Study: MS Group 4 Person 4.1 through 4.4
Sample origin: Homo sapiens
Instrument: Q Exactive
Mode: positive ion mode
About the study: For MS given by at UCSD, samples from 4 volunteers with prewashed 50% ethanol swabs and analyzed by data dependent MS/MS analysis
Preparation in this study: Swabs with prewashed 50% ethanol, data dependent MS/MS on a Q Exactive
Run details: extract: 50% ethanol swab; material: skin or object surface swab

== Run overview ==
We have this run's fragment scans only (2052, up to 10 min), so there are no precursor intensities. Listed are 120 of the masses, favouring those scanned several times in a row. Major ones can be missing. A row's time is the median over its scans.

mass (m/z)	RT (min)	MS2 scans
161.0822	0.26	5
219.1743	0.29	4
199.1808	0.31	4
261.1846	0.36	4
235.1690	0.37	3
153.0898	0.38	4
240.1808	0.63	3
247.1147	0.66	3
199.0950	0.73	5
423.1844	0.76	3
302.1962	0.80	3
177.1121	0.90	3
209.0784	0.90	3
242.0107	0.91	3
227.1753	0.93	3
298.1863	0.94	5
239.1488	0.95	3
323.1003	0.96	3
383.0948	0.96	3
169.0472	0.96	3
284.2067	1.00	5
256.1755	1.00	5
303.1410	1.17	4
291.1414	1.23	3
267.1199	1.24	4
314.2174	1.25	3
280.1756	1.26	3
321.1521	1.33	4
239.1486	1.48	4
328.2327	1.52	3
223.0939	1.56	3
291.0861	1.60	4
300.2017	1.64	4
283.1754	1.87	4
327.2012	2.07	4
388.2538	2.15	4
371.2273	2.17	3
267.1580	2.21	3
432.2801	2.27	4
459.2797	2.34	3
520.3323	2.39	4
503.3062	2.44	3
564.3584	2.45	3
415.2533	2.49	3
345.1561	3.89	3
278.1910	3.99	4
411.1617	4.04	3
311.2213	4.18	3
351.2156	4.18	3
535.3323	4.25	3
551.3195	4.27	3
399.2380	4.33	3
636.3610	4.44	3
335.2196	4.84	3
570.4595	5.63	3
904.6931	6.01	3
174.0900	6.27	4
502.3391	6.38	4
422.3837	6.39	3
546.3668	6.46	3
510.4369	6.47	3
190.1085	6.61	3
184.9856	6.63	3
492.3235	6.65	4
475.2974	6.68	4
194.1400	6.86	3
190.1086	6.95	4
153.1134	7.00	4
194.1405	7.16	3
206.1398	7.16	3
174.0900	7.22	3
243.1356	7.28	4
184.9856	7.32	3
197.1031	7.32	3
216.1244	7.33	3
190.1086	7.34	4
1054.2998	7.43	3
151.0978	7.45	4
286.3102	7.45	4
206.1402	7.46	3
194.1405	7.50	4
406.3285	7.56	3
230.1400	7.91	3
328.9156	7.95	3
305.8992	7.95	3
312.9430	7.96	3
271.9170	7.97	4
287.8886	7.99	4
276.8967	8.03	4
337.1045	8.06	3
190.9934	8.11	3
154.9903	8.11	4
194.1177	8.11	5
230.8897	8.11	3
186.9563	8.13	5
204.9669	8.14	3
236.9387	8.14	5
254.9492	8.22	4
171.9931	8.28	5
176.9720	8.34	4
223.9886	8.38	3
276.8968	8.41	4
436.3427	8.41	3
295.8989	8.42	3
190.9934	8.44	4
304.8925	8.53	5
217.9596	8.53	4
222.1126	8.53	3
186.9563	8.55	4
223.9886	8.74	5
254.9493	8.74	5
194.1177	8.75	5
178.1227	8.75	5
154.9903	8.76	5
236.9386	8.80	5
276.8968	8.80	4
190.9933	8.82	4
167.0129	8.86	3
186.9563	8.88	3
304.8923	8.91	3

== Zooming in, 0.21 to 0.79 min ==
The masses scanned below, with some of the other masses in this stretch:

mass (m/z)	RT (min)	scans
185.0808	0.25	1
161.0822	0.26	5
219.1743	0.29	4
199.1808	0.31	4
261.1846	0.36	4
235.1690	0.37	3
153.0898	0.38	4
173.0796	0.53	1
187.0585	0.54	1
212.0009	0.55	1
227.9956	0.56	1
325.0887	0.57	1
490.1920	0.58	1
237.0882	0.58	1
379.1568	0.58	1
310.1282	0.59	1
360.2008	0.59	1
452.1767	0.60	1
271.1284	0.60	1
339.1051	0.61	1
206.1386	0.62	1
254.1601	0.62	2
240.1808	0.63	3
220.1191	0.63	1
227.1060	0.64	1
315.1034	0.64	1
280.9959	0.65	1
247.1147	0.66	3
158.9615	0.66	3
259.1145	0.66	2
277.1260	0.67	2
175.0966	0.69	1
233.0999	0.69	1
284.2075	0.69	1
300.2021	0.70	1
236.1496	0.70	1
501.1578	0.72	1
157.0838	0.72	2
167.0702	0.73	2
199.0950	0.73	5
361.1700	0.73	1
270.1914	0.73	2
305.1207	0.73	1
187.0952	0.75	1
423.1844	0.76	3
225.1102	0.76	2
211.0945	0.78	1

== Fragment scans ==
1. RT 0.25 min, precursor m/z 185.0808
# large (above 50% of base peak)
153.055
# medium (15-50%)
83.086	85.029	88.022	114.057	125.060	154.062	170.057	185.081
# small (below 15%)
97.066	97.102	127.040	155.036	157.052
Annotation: C9H13O4+; most likely C9H12O4 as [M+H]+. No structure assigned. Estimated probability 0.96. Class: Phenols.
Peak assignments:
185.081 C9H13O4+ (precursor)
170.057 C8H10O4+•
154.062 C8H10O3+•
153.055 C8H9O3+ (loss of CH4O)
125.060 C7H9O2+ (loss of C2H4O2)
97.102 C7H13+ (loss of C2O4)
85.029 C4H5O2+ (loss of C5H8O2)
83.086 C6H11+ (loss of C3H2O4)

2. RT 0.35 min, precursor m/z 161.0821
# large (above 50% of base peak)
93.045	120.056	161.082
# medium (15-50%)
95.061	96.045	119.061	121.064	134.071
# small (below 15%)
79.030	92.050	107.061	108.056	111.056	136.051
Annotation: Composition C8H9N4+; not identified further. Estimated probability 0.97.
Peak assignments:
161.082 C8H9N4+ (precursor)
134.071 C7H8N3+ (loss of HCN)
121.064 C6H7N3+•
120.056 C6H6N3+ (loss of C2H3N)
119.061 C7H7N2+ (loss of CH2N2)
108.056 C5H6N3+ (loss of C3H3N)
107.061 C6H7N2+ (loss of C2H2N2)
95.061 C5H7N2+ (loss of C3H2N2)
93.045 C5H5N2+ (loss of C3H4N2)
92.050 C6H6N+ (loss of C2H3N3)
79.030 C4H3N2+ (loss of C4H6N2)

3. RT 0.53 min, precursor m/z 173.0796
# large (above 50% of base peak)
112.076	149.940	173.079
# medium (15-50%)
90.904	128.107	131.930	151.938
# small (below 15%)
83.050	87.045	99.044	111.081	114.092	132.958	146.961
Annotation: By mass alone: 87.045 C4H7O2+, 83.050 C5H7O+.

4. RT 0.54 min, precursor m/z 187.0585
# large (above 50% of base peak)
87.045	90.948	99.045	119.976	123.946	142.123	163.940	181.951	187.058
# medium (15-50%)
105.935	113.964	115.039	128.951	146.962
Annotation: By mass alone: 115.039 C5H7O3+, 87.045 C4H7O2+.

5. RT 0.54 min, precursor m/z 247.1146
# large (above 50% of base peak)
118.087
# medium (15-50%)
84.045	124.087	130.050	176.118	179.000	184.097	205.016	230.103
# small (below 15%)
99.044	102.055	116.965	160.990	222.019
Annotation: Not annotated.

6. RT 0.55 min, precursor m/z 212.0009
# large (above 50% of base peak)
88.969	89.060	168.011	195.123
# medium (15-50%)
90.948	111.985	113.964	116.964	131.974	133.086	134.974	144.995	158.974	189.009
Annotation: Probably not a sample metabolite as such: iron adduct ion, FeC7H10NO3+. Estimated probability 0.93.

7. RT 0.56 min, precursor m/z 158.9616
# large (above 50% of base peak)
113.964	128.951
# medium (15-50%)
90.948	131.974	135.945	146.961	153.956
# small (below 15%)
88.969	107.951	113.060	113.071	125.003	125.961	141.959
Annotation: Reads as salt cluster ion. Estimated probability 0.80.

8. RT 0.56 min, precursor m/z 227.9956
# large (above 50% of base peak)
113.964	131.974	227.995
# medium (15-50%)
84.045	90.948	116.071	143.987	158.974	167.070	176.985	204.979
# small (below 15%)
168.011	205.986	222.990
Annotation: Probably not a sample metabolite as such: iron adduct ion, FeC7H10NO4+. Estimated probability 0.77.

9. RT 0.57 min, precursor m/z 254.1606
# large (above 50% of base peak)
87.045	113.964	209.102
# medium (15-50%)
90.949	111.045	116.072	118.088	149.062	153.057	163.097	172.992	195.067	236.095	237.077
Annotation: Composition C10H24NO6+; not identified further. A better scan would help confirm this.

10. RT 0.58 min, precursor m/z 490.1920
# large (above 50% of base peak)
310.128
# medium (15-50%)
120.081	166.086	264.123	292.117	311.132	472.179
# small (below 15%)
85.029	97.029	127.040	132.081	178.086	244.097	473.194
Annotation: C21H32NO12+; most likely C21H31NO12 as [M+H]+. No structure assigned. Estimated probability 0.99. Class: Carboxylic acids and derivatives.
Ranked candidates for C21H31NO12 [M+H]+:
0.24 O=C(O)C(Cc1ccccc1)NCC1(O)OCC(O)C(OC2OC(CO)C(O)C(O)C2O)C1O
0.06 O=C(O)C(Cc1ccccc1)NCC1(O)OC(CO)C(OC2OC(CO)C(O)C(O)C2O)C1O (in silico)
0.70 other
Peak assignments:
472.179 C21H30NO11+ (loss of H2O)
310.128 C15H20NO6+ (loss of C6H12O6)
292.117 C15H18NO5+ (loss of C6H14O7)
264.123 C14H18NO4+
244.097 C14H14NO3+
178.086 C10H12NO2+
166.086 C9H12NO2+
132.081 C9H10N+
120.081 C8H10N+
97.029 C5H5O2+
85.029 C4H5O2+

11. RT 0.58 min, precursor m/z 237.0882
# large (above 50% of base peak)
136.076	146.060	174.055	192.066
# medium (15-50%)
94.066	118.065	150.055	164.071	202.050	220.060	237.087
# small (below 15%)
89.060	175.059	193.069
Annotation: C11H12N2O4, [M+H]+: Formylkynurenine or an isomer (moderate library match). C(=O)(CC(N)C(=O)O)c1ccccc1NC=O. Belongs to Organic oxygen compounds > Organooxygen compounds.
Peak assignments:
237.087 C11H13N2O4+ (precursor)
220.060 C11H10NO4+ (loss of NH3)
202.050 C11H8NO3+ (loss of H2O + NH3)
192.066 C10H10NO3+ (loss of CH3NO)
174.055 C10H8NO2+ (loss of CH5NO2)
164.071 C9H10NO2+ (loss of C2H3NO2)
150.055 C8H8NO2+ (loss of C3H5NO2)
146.060 C9H8NO+ (loss of C2H5NO3)
136.076 C8H10NO+ (loss of C3H3NO3)
118.065 C8H8N+ (loss of C3H5NO4)
94.066 C6H8N+ (loss of C5H5NO4)

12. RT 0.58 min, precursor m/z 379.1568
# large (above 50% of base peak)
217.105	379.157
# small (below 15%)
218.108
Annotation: C14H28NaO10+; most likely C14H28O10 as [M+Na]+. No structure assigned. Estimated probability 0.88.
Ranked candidates for C14H28O10 [M+Na]+:
0.48 OCCOCCOCCOCCOC1OC(CO)C(O)C(O)C1O
0.52 other
Peak assignments:
379.157 C14H28NaO10+ (precursor)
217.105 C8H18NaO5+ (loss of C6H10O5)

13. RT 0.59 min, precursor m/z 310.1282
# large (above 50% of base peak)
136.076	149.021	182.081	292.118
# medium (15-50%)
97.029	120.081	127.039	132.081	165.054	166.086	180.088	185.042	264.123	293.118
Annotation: Neutral losses: H2O to 292.118, CH2O2 to 264.123. By mass alone: 132.081 C9H10N+, 120.081 C8H10N+, 97.029 C5H5O2+. Often a marker: 120.081 (phenylalanine immonium); isomers are possible.

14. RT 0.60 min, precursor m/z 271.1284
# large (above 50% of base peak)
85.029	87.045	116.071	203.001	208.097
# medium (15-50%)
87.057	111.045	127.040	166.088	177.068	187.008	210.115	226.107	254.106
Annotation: Neutral losses: CH3NO to 226.107. By mass alone: 116.071 C5H10NO2+, 87.045 C4H7O2+, 85.029 C4H5O2+.

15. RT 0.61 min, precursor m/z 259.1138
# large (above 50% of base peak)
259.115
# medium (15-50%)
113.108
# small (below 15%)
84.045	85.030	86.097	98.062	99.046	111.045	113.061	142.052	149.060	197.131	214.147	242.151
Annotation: Unassigned.

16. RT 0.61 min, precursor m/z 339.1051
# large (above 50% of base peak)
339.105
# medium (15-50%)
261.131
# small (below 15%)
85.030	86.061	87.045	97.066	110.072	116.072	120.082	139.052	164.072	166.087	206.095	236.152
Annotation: By mass alone: 116.072 C5H10NO2+, 97.066 C6H9O+, 87.045 C4H7O2+, 86.061 C4H8NO+.

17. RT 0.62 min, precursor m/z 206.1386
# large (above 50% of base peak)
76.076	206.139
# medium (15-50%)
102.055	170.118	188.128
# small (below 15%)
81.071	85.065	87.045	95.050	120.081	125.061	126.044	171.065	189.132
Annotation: Likely Dexpanthenol, CC(C)(CO)C(O)C(=O)NCCCO (C9H19NO4, [M+H]+). Estimated probability 0.78. Class: Fatty Acyls.
Ranked candidates for C9H19NO4 [M+H]+:
0.78 Dexpanthenol, CC(C)(CO)C(O)C(=O)NCCCO
0.22 other
Peak assignments:
206.139 C9H20NO4+ (precursor)
188.128 C9H18NO3+ (loss of H2O)
170.118 C9H16NO2+ (loss of 2 H2O)
120.081 C8H10N+
102.055 C4H8NO2+ (loss of C5H12O2)
95.050 C6H7O+
87.045 C4H7O2+ (loss of C5H13NO2)
85.065 C5H9O+ (loss of C4H11NO3)
81.071 C6H9+
76.076 C3H10NO+ (loss of C6H10O3)

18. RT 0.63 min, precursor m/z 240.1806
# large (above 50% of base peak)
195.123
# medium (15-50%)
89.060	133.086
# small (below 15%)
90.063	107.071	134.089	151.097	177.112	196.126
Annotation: Likely 3,6,9,12-Tetraoxatetradecan-1-ol, CCOCCOCCOCCOCCO (C10H22O5, [M+NH4]+). Estimated probability 0.73. Class: Organooxygen compounds.
Ranked candidates for C10H22O5 [M+NH4]+:
0.73 3,6,9,12-Tetraoxatetradecan-1-ol, CCOCCOCCOCCOCCO
0.27 other
Peak assignments:
195.123 C8H19O5+ (loss of C2H7N)
151.097 C6H15O4+ (loss of C4H11NO)
107.071 C4H11O3+ (loss of C6H15NO2)
89.060 C4H9O2+

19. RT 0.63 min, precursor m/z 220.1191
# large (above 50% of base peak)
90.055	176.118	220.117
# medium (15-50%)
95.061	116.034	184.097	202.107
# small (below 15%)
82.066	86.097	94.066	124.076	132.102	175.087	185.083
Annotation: By mass alone: 116.034 C4H6NO3+, 95.061 C5H7N2+, 90.055 C3H8NO2+, 86.097 C5H12N+, 82.066 C5H8N+.

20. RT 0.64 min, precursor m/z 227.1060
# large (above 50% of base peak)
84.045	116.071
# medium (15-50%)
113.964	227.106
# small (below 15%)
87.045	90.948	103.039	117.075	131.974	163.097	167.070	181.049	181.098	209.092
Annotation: Ion formula probably C15H15O2+. This spectrum alone may not be enough to confirm it. Some main peaks are unassigned, so the spectrum may be mixed.

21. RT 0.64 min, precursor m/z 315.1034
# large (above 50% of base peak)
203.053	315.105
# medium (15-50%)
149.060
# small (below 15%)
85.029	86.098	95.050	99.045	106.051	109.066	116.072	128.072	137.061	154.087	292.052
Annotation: Ion formula probably C12H20NaO8+. Estimated probability 0.51.
Peak assignments:
315.105 C12H20NaO8+ (precursor)
203.053 C6H12NaO6+ (loss of C6H8O2)
149.060 C9H9O2+
109.066 C7H9O+
99.045 C5H7O2+
85.029 C4H5O2+

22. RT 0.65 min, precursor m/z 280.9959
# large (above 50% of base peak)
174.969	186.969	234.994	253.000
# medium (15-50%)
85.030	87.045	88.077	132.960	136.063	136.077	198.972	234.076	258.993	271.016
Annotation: Ion formula probably C8H9O9S+. Estimated probability 0.81.
Peak assignments:
253.000 C7H9O8S+ (loss of CO)
174.969 C5H3O5S+ (loss of C3H6O4)
132.960 C3HO4S+ (loss of C5H8O5)

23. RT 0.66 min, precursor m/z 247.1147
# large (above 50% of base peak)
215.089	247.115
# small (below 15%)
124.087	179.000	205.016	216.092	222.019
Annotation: Ion formula probably C9H20NaO6+. Estimated probability 0.67.
Peak assignments:
247.115 C9H20NaO6+ (precursor)
215.089 C8H16NaO5+ (loss of CH4O)

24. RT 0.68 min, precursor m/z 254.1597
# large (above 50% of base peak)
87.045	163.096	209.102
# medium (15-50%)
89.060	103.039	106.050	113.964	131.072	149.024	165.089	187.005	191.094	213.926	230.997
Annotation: Composition C10H24NO6+; not identified further. Estimated probability 0.94.
Peak assignments:
209.102 C8H17O6+ (loss of C2H7N)
163.096 C7H15O4+ (loss of C3H9NO2)
103.039 C4H7O3+
89.060 C4H9O2+ (loss of C6H15NO4)
87.045 C4H7O2+

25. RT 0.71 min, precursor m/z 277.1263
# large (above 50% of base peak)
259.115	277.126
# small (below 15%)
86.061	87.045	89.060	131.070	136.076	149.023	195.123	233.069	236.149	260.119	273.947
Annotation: C10H22NaO7+; most likely C10H22O7 as [M+Na]+. No structure assigned. Estimated probability 0.76.
Peak assignments:
277.126 C10H22NaO7+ (precursor)
259.115 C10H20NaO6+ (loss of H2O)
89.060 C4H9O2+ (loss of C6H13NaO5)
87.045 C4H7O2+

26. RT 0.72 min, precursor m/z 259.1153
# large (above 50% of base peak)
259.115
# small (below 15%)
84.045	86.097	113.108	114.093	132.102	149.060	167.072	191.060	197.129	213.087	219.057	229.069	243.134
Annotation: By mass alone: 113.108 C6H13N2+, 86.097 C5H12N+, 84.045 C4H6NO+. Often a marker: 86.097 (leucine or isoleucine immonium), 84.045 (glutamate or glutamine fragment); isomers are possible.

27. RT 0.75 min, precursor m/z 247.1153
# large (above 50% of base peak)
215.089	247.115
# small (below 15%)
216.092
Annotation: Neutral losses: CH4O to 215.089. Ranked ion formulas (unconfirmed): C15H19OS+, score 0.20.

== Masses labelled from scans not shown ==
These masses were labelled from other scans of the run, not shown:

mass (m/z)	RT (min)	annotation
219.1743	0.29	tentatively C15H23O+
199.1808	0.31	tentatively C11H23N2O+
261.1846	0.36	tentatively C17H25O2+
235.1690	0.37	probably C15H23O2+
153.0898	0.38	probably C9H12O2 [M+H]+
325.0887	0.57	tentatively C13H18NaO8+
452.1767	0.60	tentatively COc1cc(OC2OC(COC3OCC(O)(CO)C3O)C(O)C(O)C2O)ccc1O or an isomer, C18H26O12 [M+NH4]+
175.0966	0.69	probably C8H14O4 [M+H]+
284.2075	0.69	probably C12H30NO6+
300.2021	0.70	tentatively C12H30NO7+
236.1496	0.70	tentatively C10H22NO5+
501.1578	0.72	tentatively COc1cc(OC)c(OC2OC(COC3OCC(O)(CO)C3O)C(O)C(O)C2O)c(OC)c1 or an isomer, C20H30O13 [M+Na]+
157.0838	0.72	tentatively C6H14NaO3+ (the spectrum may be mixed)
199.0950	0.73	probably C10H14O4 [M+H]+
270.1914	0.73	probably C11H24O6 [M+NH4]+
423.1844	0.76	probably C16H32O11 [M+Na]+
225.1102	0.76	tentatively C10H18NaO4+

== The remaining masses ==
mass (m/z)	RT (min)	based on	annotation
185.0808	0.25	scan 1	probably C9H12O4 [M+H]+
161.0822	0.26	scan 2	C8H9N4+
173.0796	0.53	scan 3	not assigned
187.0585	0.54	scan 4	not assigned
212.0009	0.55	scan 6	probably an iron adduct ion
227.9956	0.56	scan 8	probably an iron adduct ion
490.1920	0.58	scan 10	probably C21H31NO12 [M+H]+
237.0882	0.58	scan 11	tentatively Formylkynurenine or an isomer, C11H12N2O4 [M+H]+
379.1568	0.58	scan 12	probably C14H28O10 [M+Na]+
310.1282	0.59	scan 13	not assigned
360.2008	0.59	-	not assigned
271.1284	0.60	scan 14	not assigned
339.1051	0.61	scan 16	not assigned
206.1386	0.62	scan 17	likely Dexpanthenol, C9H19NO4 [M+H]+
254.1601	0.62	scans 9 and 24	probably C10H24NO6+
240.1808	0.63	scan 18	likely 3,6,9,12-Tetraoxatetradecan-1-ol, C10H22O5 [M+NH4]+, usually a lab contaminant
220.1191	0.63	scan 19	not assigned
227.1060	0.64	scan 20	tentatively C15H15O2+ (the spectrum may be mixed)
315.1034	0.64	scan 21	tentatively C12H20NaO8+
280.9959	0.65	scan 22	tentatively C8H9O9S+
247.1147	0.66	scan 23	tentatively C9H20NaO6+
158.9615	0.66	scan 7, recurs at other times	probably a salt cluster ion (perhaps background, or a peak's tail)
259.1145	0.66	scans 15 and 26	not assigned
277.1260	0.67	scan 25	probably C10H22O7 [M+Na]+
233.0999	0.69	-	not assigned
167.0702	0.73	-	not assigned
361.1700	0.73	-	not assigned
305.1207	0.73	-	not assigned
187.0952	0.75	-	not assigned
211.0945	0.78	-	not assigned